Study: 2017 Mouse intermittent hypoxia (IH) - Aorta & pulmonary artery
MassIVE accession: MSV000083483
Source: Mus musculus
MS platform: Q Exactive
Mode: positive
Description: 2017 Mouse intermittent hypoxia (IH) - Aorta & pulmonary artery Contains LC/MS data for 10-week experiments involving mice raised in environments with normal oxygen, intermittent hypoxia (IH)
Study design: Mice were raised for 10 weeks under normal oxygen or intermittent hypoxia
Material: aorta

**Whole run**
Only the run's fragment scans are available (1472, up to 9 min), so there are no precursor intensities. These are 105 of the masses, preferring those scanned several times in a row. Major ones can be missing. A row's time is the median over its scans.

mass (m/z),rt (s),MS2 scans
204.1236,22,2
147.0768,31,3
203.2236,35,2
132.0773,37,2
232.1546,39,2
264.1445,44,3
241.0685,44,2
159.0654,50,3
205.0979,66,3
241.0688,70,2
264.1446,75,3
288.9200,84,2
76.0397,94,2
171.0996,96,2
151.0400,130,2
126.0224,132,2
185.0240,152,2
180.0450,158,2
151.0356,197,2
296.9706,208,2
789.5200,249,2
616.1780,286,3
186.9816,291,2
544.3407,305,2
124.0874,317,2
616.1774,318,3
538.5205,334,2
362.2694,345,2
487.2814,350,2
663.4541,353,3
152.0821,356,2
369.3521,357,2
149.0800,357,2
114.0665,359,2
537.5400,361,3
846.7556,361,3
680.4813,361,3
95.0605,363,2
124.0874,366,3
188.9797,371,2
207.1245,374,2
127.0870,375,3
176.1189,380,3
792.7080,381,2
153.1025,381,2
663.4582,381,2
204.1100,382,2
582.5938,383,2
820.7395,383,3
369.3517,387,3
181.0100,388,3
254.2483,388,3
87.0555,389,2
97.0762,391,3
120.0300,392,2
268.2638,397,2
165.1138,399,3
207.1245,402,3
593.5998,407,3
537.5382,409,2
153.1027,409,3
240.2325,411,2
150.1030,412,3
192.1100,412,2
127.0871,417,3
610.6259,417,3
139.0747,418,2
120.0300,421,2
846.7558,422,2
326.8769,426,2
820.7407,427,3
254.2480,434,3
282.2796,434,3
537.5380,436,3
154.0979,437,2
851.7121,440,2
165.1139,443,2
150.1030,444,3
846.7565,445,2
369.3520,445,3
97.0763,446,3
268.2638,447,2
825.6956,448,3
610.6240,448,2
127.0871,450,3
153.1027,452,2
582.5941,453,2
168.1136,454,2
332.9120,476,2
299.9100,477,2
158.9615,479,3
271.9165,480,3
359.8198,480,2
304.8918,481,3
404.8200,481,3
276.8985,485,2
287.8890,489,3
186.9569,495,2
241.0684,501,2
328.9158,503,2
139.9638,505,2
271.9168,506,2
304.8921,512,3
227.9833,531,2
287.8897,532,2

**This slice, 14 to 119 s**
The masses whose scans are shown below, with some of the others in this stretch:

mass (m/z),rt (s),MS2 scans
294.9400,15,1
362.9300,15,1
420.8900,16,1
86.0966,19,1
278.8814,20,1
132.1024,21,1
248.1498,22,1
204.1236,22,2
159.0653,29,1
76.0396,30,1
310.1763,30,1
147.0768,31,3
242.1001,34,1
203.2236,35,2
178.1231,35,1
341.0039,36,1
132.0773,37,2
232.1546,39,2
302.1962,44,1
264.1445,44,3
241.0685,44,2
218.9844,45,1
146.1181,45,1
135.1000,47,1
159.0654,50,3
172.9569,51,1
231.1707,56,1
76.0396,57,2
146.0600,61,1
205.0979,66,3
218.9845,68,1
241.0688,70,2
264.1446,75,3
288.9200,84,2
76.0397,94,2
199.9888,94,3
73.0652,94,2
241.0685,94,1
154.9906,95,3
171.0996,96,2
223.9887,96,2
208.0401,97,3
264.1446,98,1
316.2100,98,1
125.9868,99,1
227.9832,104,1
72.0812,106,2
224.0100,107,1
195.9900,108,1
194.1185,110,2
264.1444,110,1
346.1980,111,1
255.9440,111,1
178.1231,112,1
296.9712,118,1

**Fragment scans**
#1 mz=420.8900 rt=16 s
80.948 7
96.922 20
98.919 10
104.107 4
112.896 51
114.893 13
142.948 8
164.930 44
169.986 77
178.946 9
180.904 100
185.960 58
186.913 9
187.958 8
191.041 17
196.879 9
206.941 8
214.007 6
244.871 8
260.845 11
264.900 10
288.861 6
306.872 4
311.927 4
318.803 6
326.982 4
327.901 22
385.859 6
Reads as inorganic or metal-containing ion.

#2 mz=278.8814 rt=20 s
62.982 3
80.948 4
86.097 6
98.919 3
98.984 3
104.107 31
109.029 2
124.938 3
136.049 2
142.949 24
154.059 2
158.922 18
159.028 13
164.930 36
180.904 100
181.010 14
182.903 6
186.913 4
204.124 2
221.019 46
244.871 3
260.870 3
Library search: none. Formula: undetermined. Losses from the precursor: H3PO4 to 180.904.

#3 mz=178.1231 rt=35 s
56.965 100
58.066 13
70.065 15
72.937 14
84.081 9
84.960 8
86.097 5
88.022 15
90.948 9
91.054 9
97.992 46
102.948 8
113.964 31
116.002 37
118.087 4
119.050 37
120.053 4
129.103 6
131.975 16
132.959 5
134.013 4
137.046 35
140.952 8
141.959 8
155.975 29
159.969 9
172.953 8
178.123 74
Tentative composition C11H16NO+. This spectrum alone may not be enough to confirm it. Much of the strong signal is not assigned to this ion.

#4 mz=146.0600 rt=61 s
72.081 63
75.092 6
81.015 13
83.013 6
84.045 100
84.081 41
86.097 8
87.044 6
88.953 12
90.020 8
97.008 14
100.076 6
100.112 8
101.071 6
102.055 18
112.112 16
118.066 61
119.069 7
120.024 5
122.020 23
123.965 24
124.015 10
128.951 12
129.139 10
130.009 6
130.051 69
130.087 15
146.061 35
Composition C9H8NO+; not identified further. Much of the strong signal is not assigned to this ion.

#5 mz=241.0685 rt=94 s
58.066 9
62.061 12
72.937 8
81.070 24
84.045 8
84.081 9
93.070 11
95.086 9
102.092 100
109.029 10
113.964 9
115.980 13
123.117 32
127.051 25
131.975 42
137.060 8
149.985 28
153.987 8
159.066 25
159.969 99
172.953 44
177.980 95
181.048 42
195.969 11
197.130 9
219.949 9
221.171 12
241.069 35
Composition C9H14NaO6+; not identified further. Much of the strong signal is not assigned to this ion.

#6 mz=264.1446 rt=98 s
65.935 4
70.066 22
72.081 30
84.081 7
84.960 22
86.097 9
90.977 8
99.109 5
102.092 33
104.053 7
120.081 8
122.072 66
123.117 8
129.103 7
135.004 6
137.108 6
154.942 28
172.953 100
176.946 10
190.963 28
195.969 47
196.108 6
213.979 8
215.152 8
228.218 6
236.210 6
Tentative composition C11H22NO6+. This spectrum alone may not be enough to confirm it. Much of the strong signal is not assigned to this ion.

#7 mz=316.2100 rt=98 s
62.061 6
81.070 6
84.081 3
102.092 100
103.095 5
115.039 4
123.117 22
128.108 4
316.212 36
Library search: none. Tentative formulas, best first: C14H31NNaO5+, score 0.16. Small ions: 123.117 C9H15+, 102.092 C5H12NO+, 81.070 C6H9+, 62.061 C2H8NO+.

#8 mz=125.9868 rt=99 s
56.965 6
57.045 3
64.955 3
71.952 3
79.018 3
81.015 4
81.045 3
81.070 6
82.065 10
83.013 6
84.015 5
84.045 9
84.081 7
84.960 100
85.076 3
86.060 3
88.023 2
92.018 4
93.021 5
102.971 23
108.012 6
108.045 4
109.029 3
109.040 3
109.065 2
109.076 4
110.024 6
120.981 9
Probably not a sample metabolite as such: calcium adduct ion, CaC3H4NO2+.

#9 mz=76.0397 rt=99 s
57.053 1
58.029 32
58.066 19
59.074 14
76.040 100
Tentative composition C2H6NO2+.

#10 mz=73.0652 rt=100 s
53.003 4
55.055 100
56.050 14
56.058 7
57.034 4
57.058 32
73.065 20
Likely formula C4H8O ([M+H]+, ion C4H9O+).
Structure candidates for C4H8O [M+H]+, most likely first:
- 2-methylpropanal, CC(C)C=O, p=22%
- Butanone, CCC(C)=O, p=11%
- not listed, p=67%
Annotated peaks:
- 55.055 C4H7+ loss of H2O
- 73.065 precursor

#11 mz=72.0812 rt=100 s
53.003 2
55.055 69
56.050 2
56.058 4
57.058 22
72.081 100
Tentative composition C4H10N+.
Annotated peaks:
- 55.055 C4H7+ loss of NH3
- 72.081 precursor

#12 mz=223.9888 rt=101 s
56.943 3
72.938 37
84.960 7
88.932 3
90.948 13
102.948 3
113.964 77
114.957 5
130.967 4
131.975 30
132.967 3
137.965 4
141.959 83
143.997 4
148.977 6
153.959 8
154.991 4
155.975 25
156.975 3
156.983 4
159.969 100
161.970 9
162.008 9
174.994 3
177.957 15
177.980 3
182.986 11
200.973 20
Reads as inorganic or metal-containing ion.

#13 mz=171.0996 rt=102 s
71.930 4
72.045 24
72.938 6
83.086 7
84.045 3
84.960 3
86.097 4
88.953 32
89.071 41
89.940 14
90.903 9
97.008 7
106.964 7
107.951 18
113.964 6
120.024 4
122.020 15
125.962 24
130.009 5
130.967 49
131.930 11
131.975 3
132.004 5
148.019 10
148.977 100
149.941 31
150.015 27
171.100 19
Composition C7H16NaO3+; not identified further. This ion alone may not settle the call. Much of the strong signal is not assigned to this ion.

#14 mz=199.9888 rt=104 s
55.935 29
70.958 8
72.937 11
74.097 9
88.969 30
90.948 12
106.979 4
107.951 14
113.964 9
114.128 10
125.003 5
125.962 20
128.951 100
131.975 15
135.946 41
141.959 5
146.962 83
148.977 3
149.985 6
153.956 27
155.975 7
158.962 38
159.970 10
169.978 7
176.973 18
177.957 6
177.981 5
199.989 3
Reads as inorganic or metal-containing ion.

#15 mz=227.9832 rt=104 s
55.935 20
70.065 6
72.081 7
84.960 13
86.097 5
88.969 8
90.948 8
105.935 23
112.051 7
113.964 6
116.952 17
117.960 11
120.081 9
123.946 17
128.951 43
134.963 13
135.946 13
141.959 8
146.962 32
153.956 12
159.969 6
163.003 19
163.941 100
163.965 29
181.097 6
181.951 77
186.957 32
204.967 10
Reads as inorganic or metal-containing ion.

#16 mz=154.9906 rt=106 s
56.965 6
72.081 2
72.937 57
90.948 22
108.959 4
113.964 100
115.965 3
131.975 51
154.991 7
Reads as inorganic or metal-containing ion.

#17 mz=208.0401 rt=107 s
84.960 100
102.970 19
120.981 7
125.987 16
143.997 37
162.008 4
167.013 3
Probably not a sample metabolite as such: calcium adduct ion, CaC7H10N3O2+.

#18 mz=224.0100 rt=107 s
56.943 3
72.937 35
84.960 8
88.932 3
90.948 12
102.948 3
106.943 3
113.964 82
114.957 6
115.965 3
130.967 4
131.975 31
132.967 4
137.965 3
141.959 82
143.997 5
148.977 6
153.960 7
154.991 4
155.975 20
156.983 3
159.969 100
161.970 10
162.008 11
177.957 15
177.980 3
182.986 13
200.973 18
Reads as inorganic or metal-containing ion.

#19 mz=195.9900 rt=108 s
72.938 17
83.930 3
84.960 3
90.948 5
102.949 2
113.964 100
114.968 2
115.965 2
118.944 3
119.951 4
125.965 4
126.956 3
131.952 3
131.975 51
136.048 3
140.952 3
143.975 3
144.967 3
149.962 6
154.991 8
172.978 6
Reads as inorganic or metal-containing ion.

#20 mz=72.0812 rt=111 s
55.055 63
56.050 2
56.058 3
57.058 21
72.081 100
Likely formula C4H9N ([M+H]+, ion C4H10N+).
Structure candidates, most likely first:
- Pyrrolidine, C1CCNC1 as [M+H]+, p=25%
- 1-amino-2-methylpropan-2-ol, CC(C)(O)CN as [M+H-H2O]+, p=5%
- not listed, p=70%
Annotated peaks:
- 55.055 C4H7+ loss of NH3
- 72.081 precursor

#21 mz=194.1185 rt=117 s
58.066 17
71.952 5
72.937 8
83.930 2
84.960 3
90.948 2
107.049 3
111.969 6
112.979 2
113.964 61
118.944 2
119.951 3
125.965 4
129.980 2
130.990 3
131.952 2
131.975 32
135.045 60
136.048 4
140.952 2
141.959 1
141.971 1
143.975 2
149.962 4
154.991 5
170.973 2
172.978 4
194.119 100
Likely formula C11H15NO2 ([M+H]+, ion C11H16NO2+).

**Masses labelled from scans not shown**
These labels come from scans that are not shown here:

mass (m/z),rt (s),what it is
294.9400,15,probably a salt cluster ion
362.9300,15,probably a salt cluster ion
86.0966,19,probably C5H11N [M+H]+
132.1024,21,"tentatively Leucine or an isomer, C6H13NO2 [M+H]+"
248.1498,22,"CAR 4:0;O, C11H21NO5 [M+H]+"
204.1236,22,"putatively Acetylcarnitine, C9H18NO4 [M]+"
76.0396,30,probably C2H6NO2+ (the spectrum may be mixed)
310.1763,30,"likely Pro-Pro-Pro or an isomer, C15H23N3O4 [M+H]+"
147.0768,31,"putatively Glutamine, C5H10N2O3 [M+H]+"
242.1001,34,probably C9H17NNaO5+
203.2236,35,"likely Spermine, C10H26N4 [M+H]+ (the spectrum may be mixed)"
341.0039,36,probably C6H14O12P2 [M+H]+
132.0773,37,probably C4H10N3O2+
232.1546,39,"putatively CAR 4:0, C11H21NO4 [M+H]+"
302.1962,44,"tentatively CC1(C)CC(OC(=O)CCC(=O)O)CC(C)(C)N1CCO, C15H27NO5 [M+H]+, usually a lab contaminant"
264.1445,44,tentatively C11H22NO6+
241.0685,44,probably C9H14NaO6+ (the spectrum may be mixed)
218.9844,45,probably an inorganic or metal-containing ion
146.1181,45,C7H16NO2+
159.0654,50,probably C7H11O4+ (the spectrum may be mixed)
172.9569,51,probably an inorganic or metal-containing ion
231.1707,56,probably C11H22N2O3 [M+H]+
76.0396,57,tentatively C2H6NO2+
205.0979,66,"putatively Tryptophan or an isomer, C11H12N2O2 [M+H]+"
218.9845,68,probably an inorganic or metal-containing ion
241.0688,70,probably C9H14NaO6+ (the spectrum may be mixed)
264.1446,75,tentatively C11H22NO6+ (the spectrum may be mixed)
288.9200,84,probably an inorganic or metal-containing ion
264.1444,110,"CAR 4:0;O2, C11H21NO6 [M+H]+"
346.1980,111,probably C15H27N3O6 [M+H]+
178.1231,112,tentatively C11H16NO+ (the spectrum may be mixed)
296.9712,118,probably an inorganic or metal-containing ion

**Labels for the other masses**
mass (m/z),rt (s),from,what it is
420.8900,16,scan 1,probably an inorganic or metal-containing ion
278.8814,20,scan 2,unknown
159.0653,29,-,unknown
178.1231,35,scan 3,tentatively C11H16NO+ (the spectrum may be mixed)
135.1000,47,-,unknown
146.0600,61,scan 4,probably C9H8NO+ (the spectrum may be mixed)
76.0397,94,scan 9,tentatively C2H6NO2+
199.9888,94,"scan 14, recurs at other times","probably an inorganic or metal-containing ion (perhaps background, or a peak's tail)"
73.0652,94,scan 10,probably C4H8O [M+H]+
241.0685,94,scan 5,probably C9H14NaO6+ (the spectrum may be mixed)
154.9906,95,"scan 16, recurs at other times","probably an inorganic or metal-containing ion (perhaps background, or a peak's tail)"
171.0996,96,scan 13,probably C7H16NaO3+ (the spectrum may be mixed)
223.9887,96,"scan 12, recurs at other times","probably an inorganic or metal-containing ion (perhaps background, or a peak's tail)"
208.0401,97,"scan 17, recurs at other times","probably a calcium adduct ion (perhaps background, or a peak's tail)"
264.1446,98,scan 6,tentatively C11H22NO6+ (the spectrum may be mixed)
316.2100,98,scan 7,unknown
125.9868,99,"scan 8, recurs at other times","probably a calcium adduct ion (perhaps background, or a peak's tail)"
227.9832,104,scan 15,probably an inorganic or metal-containing ion
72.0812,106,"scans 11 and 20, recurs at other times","probably C4H9N [M+H]+ (perhaps background, or a peak's tail)"
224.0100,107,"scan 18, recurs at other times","probably an inorganic or metal-containing ion (perhaps background, or a peak's tail)"
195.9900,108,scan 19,probably an inorganic or metal-containing ion
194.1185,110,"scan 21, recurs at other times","probably C11H15NO2 [M+H]+ (perhaps background, or a peak's tail)"
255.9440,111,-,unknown